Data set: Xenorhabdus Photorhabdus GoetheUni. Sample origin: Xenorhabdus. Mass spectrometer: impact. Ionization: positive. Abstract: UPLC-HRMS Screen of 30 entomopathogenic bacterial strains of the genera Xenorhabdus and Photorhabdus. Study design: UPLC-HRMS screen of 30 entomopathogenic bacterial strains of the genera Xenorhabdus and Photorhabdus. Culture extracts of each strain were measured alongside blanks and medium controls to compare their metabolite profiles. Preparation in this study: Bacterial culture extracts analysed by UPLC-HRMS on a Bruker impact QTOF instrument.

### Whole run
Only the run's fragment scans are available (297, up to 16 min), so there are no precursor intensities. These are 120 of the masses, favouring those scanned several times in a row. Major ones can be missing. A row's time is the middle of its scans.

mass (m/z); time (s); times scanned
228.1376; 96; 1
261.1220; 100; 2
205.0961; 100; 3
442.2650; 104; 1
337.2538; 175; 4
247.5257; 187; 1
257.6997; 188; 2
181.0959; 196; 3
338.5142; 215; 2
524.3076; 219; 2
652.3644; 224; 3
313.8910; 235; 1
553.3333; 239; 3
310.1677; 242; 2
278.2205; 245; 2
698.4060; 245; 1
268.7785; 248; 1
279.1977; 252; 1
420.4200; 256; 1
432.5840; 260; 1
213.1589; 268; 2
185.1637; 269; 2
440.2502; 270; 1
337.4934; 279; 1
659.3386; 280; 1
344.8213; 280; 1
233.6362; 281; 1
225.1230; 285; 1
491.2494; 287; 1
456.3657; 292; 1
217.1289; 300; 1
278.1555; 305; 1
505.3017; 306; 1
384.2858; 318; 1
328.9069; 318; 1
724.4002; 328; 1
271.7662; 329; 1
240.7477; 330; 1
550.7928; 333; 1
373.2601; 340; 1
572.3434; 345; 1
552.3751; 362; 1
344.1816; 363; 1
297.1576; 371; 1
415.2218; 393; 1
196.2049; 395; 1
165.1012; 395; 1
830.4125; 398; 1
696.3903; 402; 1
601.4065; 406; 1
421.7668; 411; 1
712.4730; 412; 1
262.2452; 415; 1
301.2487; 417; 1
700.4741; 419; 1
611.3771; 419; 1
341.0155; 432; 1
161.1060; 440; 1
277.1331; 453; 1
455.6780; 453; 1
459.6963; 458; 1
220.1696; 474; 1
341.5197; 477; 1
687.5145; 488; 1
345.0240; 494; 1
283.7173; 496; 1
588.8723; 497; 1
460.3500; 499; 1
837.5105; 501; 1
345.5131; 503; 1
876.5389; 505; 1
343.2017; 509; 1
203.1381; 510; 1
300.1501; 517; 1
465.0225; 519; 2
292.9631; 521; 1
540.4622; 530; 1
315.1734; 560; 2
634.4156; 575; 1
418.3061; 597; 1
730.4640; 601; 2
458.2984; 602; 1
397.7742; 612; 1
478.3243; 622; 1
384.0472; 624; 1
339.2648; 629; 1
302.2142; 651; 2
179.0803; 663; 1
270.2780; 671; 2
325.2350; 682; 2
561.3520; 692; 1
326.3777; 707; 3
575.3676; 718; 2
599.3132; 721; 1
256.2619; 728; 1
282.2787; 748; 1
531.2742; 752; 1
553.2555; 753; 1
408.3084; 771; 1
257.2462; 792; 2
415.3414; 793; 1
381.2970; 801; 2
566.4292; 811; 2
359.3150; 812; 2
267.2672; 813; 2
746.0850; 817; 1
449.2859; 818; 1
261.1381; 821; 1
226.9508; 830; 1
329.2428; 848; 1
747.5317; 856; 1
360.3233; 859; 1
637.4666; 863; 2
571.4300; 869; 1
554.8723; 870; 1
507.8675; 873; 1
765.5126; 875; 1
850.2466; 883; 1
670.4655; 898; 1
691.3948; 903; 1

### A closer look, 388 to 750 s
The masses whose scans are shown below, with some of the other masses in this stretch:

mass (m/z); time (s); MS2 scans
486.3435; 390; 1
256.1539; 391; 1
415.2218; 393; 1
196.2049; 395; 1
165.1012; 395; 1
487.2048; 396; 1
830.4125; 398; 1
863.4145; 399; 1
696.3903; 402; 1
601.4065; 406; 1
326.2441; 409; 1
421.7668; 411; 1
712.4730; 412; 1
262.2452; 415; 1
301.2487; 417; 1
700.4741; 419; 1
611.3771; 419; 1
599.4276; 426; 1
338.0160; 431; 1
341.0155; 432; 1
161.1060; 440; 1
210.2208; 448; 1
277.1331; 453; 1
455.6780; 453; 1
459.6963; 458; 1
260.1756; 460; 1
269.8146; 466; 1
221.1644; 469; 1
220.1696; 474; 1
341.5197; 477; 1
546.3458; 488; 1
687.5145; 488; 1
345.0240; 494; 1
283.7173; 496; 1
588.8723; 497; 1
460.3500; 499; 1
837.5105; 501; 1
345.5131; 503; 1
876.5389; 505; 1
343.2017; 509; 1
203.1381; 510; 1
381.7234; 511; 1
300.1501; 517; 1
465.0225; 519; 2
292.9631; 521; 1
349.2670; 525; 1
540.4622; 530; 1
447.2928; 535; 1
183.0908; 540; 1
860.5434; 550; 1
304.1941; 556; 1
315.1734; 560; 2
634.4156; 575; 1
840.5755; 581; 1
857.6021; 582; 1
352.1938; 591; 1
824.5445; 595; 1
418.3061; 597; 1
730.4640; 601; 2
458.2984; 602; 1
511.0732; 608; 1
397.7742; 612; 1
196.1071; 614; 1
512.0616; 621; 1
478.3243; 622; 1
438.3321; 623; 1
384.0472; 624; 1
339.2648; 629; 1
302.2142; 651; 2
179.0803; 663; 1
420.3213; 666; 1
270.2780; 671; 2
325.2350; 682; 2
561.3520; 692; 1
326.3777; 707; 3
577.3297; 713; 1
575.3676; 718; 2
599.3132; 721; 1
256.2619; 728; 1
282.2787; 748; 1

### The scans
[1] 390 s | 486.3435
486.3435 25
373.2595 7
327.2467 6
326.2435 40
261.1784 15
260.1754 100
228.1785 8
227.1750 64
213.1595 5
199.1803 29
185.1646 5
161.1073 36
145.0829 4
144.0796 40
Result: Tentative composition C27H44N5O3+. (p = 0.51).
Peak assignments:
  144.0796 = C10H10N+
  161.1073 = C10H13N2+
  185.1646 = C10H21N2O+
  199.1803 = C11H23N2O+
  260.1754 = C15H22N3O+
  486.3435 = precursor

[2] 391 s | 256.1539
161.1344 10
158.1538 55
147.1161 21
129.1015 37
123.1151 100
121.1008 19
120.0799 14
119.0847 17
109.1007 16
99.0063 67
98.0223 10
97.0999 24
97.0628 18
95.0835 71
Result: Likely formula C13H21NO4 ([M+H]+, ion C13H22NO4+). (p = 0.83).
Peak assignments:
  95.0835 = C7H11+
  97.0628 = C6H9O+
  97.0999 = C7H13+
  98.0223 = C4H4NO2+
  99.0063 = C4H3O3+
  109.1007 = C8H13+
  119.0847 = C9H11+
  120.0799 = C8H10N+
  121.1008 = C9H13+
  123.1151 = C9H15+
  147.1161 = C11H15+
  158.1538 = C9H20NO+ loss of C4H2O3

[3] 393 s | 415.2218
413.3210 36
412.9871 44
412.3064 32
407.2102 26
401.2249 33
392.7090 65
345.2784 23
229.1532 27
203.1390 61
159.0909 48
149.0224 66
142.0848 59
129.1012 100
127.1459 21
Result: Low-mass fragments fit 127.1459 C9H19+.

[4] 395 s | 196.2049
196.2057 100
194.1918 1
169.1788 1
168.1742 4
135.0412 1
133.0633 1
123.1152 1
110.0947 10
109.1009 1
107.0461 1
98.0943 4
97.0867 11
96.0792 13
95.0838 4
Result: Tentative composition C13H26N+. (p = 0.66).
Structure candidates for C13H25N [M+H]+, most likely first:
  CCCCCCCCC1=NCCCC1 (in silico), p=0.11
  5-nonyl-3,4-dihydro-2H-pyrrole, CCCCCCCCCC1=NCCC1, p=0.09
  none of these, p=0.80
Peak assignments:
  95.0838 = C7H11+
  96.0792 = C6H10N+
  98.0943 = C6H12N+ loss of C7H14
  109.1009 = C8H13+ loss of C5H13N
  110.0947 = C7H12N+ loss of C6H14
  123.1152 = C9H15+ loss of C4H11N
  168.1742 = C11H22N+ loss of C2H4
  196.2057 = precursor

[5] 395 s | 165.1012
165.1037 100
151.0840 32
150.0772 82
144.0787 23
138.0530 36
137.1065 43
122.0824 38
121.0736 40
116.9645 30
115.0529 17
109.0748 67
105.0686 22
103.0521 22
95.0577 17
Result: Precursor loses CO to 137.1065. Low-mass fragments fit 137.1065 C8H13N2+. Tentative formulas, best first: C9H13N2O+, score 0.36.

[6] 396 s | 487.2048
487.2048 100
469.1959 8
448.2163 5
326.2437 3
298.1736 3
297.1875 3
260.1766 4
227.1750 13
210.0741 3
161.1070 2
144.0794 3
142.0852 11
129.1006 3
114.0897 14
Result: Precursor loses H2O to 469.1959. Tentative formulas, best first: C26H35N2O3S2+, score 0.14.

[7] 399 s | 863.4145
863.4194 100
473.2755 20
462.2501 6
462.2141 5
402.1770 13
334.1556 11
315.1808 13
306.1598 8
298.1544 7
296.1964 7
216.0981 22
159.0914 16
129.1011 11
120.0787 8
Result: Unknown.

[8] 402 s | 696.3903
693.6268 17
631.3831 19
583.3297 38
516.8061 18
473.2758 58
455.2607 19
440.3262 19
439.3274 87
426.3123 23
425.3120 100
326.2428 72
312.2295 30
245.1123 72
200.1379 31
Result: Tentative formulas, best first: C36H58NO12+, score 0.13.

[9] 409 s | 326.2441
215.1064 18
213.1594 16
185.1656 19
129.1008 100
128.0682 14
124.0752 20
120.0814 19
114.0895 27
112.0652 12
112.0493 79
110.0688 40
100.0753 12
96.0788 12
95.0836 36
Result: Tentative formulas, best first: C17H32N3O3+, score 0.09.

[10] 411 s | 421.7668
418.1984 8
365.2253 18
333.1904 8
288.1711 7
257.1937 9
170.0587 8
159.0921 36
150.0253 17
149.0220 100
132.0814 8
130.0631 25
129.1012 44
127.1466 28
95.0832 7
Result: Low-mass fragments fit 127.1466 C9H19+.

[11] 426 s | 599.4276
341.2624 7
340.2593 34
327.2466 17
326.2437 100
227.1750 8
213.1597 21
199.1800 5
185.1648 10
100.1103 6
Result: Likely formula C33H54N6O4 ([M+H]+, ion C33H55N6O4+). (p = 0.92). Likely class: Carboxylic acids and derivatives.
Structure candidates for C33H54N6O4 [M+H]+, most likely first:
  Rhabdopeptide I, CNC(C(=O)NC(C(=O)N(C)C(C(=O)N(C)C(C(=O)NCCc1c[nH]c2ccccc12)C(C)C)C(C)C)C(C)C)C(C)C, p=0.53
  CC(C)C(N)C(=O)N(C)C(C(=O)N(C)C(C(=O)N(C)C(C(=O)NCCc1c[nH]c2ccccc12)C(C)C)C(C)C)C(C)C (in silico), p=0.03
  none of these, p=0.44
Peak assignments:
  100.1103 = C6H14N+
  185.1648 = C10H21N2O+
  199.1800 = C11H23N2O+

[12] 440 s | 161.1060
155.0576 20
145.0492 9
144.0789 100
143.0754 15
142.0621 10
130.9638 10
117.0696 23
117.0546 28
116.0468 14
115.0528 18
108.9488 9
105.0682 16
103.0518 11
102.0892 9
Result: Likely formula C10H12N2 ([M+H]+, ion C10H13N2+). (p = 0.77). Likely class: Indoles and derivatives.
Structure candidates for C10H12N2 [M+H]+, most likely first:
  Anatabine, C1=CCC(c2cccnc2)NC1, p=0.07
  Tryptamine, NCCc1c[nH]c2ccccc12, p=0.03
  none of these, p=0.90
Peak assignments:
  103.0518 = C8H7+ loss of C2H6N2
  105.0682 = C8H9+ loss of C2H4N2
  115.0528 = C9H7+ loss of CH6N2
  116.0468 = C8H6N+ loss of C2H7N
  117.0696 = C9H9+ loss of CH4N2
  144.0789 = C10H10N+ loss of NH3

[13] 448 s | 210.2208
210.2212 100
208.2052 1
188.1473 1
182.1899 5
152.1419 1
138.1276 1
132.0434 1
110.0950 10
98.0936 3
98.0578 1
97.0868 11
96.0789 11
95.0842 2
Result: Likely formula C14H27N ([M+H]+, ion C14H28N+). (p = 0.90).
Structure candidates for C14H27N [M+H]+, most likely first:
  Koreenceine B, CCCCCCCCCC1=NCCCC1, p=0.40
  5-decyl-3,4-dihydro-2H-pyrrole, CCCCCCCCCCC1=NCCC1, p=0.03
  none of these, p=0.57
Peak assignments:
  95.0842 = C7H11+
  96.0789 = C6H10N+
  110.0950 = C7H12N+
  138.1276 = C9H16N+ loss of C5H12
  152.1419 = C10H18N+ loss of C4H10
  182.1899 = C12H24N+ loss of C2H4
  210.2212 = precursor

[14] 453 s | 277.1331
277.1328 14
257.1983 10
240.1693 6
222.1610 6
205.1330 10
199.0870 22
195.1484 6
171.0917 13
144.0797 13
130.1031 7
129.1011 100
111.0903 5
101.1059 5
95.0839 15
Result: Precursor loses C6H6 to 199.0870. Low-mass fragments fit 101.1059 C5H13N2+.

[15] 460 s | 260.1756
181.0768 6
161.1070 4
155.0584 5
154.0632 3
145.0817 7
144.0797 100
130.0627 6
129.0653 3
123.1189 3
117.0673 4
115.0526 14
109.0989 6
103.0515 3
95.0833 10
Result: Likely formula C15H21N3O ([M+H]+, ion C15H22N3O+). (p = 0.85). Likely class: Indoles and derivatives.
Peak assignments:
  95.0833 = C7H11+
  109.0989 = C8H13+
  115.0526 = C9H7+
  117.0673 = C9H9+
  130.0627 = C9H8N+
  144.0797 = C10H10N+

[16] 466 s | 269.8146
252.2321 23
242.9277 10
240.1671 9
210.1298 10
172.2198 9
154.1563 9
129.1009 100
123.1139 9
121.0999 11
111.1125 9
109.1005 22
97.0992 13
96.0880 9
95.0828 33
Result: Unknown.

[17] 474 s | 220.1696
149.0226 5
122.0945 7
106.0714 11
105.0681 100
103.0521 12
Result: Ion formula C14H22NO+; adduct and structure open. (p = 1.00).
Peak assignments:
  103.0521 = C8H7+
  105.0681 = C8H9+
  122.0945 = C8H12N+ loss of C6H10O

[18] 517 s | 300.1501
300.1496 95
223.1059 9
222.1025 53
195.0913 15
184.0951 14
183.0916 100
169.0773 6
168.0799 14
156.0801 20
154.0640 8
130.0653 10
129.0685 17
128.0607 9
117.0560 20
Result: Likely formula C20H17N3 ([M+H]+, ion C20H18N3+). (p = 0.99). Likely class: Indoles and derivatives.
Structure candidates for C20H17N3 [M+H]+, most likely first:
  c1ccc(Cc2cnc(Cc3c[nH]c4ccccc34)cn2)cc1 (in silico), p=0.22
  none of these, p=0.78
Peak assignments:
  129.0685 = C10H9+
  130.0653 = C9H8N+
  154.0640 = C11H8N+
  156.0801 = C11H10N+
  168.0799 = C12H10N+
  183.0916 = C12H11N2+
  195.0913 = C13H11N2+
  222.1025 = C14H12N3+ loss of C6H6
  300.1496 = precursor

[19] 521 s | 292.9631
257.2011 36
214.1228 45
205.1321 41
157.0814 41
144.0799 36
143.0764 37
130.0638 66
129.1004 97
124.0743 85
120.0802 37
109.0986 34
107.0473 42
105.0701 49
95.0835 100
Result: Unknown.

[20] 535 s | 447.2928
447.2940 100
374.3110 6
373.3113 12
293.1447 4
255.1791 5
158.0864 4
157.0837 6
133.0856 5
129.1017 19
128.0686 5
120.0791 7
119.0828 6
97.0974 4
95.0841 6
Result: Unassigned.

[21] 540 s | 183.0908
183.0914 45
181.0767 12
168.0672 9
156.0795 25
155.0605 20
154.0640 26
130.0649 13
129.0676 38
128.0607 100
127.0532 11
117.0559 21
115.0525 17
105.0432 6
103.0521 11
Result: Likely formula C12H10N2 ([M+H]+, ion C12H11N2+). (p = 0.93).
Peak assignments:
  103.0521 = C8H7+ loss of C4H4N2
  105.0432 = C6H5N2+ loss of C6H6
  115.0525 = C9H7+ loss of C3H4N2
  127.0532 = C10H7+ loss of C2H4N2
  129.0676 = C10H9+ loss of C2H2N2
  130.0649 = C9H8N+ loss of C3H3N
  154.0640 = C11H8N+ loss of CH3N
  155.0605 = C10H7N2+ loss of C2H4
  156.0795 = C11H10N+ loss of HCN
  183.0914 = precursor

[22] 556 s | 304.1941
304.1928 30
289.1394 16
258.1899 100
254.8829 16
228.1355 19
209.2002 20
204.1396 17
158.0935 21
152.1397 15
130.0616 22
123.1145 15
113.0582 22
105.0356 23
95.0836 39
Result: Precursor loses CH2O2 to 258.1899.

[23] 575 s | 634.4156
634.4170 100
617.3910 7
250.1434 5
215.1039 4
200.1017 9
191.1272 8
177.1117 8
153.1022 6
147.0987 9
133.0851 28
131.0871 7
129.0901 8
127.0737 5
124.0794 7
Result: Precursor loses NH3 to 617.3910. Low-mass fragments fit 153.1022 C8H13N2O+.

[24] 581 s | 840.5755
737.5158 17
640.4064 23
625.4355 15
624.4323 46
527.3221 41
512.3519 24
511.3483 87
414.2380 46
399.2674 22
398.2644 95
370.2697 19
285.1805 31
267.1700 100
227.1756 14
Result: Likely formula C42H77N7O10 ([M+H]+, ion C42H78N7O10+). (p = 0.98)

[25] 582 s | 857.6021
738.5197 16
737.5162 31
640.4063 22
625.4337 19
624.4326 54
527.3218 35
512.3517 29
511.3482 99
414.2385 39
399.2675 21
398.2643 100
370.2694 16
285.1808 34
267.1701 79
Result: Comes out with scan 24, and the two masses fit one molecule, C42H77N7O10, as [M+H]+ there and [M+NH4]+ here. That would make the ion C42H81N8O10+.

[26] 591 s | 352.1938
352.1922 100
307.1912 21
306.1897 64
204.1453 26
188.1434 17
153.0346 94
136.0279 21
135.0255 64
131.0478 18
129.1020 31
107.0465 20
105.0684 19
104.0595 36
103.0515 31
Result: Precursor loses CH2O2 to 306.1897.

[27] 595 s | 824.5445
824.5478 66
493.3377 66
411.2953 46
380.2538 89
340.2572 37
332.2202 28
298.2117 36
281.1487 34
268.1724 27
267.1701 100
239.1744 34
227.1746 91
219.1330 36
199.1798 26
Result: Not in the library, but it fragments like taxlllaid A (CC(C)CCCC(=O)NC1C(=O)NC(C)C(=O)NC(CC(C)C)C(=O)NC(CC(C)C)C(=O)NC(CC(C)C)C(=O)NC(CC(C)C)C(O)=NC(C)C(=O)OC1C) offset by +15.9949 = +O. That gives C41H73N7O10 ([M+H]+). Suggests an extra oxygen (hydroxylated or oxidized form). The formula is firmer than the structure.
Peak assignments:
  199.1798 = C11H23N2O+
  227.1746 = C12H23N2O2+
  824.5478 = precursor

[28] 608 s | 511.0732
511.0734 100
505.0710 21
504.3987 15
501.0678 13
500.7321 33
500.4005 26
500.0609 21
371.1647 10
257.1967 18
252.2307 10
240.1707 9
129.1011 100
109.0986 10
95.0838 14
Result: Not annotated.

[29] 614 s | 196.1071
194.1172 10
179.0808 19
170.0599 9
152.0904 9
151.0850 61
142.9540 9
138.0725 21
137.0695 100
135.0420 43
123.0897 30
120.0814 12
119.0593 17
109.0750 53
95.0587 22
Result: Ion formula C9H14N3O2+; adduct and structure open. (p = 0.99).
Peak assignments:
  95.0587 = C5H7N2+
  109.0750 = C6H9N2+ loss of C3H5NO2
  119.0593 = C7H7N2+ loss of C2H7NO2
  120.0814 = C8H10N+ loss of CH4N2O2
  123.0897 = C7H11N2+ loss of C2H3NO2
  135.0420 = C8H7O2+ loss of CH7N3
  137.0695 = C7H9N2O+ loss of C2H5NO
  151.0850 = C8H11N2O+ loss of CH3NO
  179.0808 = C9H11N2O2+ loss of NH3

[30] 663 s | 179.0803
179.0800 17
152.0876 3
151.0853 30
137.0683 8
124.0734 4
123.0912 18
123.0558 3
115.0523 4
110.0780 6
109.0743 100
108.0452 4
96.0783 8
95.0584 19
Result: Ion formula C9H11N2O2+; adduct and structure open. (p = 0.99).
Peak assignments:
  95.0584 = C5H7N2+ loss of C4H4O2
  96.0783 = C6H10N+ loss of C3HNO2
  109.0743 = C6H9N2+ loss of C3H2O2
  123.0912 = C7H11N2+ loss of C2O2
  137.0683 = C7H9N2O+ loss of C2H2O
  151.0853 = C8H11N2O+ loss of CO
  179.0800 = precursor

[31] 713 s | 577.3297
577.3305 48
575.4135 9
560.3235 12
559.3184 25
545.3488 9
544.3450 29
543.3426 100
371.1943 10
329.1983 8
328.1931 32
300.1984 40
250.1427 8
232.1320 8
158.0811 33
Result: Precursor loses H2O to 559.3184, H2S to 543.3426. Tentative formulas, best first: C31H49N2O6S+, score 0.17.

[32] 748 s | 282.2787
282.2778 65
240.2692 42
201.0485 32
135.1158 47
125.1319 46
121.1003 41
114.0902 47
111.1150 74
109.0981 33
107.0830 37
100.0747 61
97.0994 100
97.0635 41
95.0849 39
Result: Ion formula C18H36NO+; adduct and structure open. (p = 0.98).
Peak assignments:
  95.0849 = C7H11+
  97.0635 = C6H9O+
  97.0994 = C7H13+
  100.0747 = C5H10NO+
  107.0830 = C8H11+
  111.1150 = C8H15+
  114.0902 = C6H12NO+
  121.1003 = C9H13+
  125.1319 = C9H17+
  135.1158 = C10H15+
  282.2778 = precursor

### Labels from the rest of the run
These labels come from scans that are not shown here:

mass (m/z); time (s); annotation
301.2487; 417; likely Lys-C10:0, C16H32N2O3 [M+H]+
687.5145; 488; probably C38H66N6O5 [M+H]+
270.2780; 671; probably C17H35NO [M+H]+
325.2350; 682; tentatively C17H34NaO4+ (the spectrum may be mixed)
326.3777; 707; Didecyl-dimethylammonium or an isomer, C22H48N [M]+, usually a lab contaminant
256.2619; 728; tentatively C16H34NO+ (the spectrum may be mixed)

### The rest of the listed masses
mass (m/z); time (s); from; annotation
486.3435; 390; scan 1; tentatively C27H44N5O3+
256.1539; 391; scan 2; probably C13H21NO4 [M+H]+
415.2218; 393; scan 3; not assigned
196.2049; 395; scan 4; tentatively C13H26N+
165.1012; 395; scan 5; not assigned
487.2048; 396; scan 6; not assigned
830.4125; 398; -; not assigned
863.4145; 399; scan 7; not assigned
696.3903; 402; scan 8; not assigned
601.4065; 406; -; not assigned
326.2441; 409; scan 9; not assigned
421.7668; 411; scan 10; not assigned
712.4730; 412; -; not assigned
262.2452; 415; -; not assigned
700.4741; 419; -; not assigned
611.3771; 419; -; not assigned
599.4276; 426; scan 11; probably C33H54N6O4 [M+H]+
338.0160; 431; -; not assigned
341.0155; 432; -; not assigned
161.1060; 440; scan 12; probably C10H12N2 [M+H]+
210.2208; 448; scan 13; probably C14H27N [M+H]+
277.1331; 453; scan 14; not assigned
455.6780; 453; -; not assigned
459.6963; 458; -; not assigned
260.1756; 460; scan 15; probably C15H21N3O [M+H]+
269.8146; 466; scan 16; not assigned
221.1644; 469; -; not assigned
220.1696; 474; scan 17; C14H22NO+
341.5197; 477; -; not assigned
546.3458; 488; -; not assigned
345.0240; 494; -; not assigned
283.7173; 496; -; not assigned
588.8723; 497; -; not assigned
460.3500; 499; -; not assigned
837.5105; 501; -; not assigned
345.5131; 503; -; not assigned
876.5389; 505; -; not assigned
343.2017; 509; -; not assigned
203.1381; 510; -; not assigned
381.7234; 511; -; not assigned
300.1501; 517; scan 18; probably C20H17N3 [M+H]+
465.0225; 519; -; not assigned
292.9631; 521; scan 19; not assigned
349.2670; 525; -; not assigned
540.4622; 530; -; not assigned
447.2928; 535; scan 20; not assigned
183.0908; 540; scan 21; probably C12H10N2 [M+H]+
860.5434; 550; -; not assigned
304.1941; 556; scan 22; not assigned
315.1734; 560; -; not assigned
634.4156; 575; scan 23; not assigned
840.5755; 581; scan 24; probably C42H77N7O10 [M+H]+
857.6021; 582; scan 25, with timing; probably [M+NH4]+ of the molecule that gives 840.5755 (C42H77N7O10)
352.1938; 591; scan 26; not assigned
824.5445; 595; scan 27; probably C41H73N7O10 [M+H]+
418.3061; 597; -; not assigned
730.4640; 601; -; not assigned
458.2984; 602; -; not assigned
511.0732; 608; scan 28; not assigned
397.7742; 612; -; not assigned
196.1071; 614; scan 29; C9H14N3O2+
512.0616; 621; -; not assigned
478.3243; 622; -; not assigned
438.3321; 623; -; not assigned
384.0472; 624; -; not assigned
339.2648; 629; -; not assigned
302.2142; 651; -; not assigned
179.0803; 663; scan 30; C9H11N2O2+
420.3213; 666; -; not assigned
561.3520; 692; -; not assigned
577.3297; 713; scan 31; not assigned
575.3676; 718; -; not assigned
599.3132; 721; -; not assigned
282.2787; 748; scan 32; C18H36NO+

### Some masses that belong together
- At 581 s, 2 masses probably come from one molecule, C42H77N7O10: 840.5755 [M+H]+ and 857.6021 [M+NH4]+.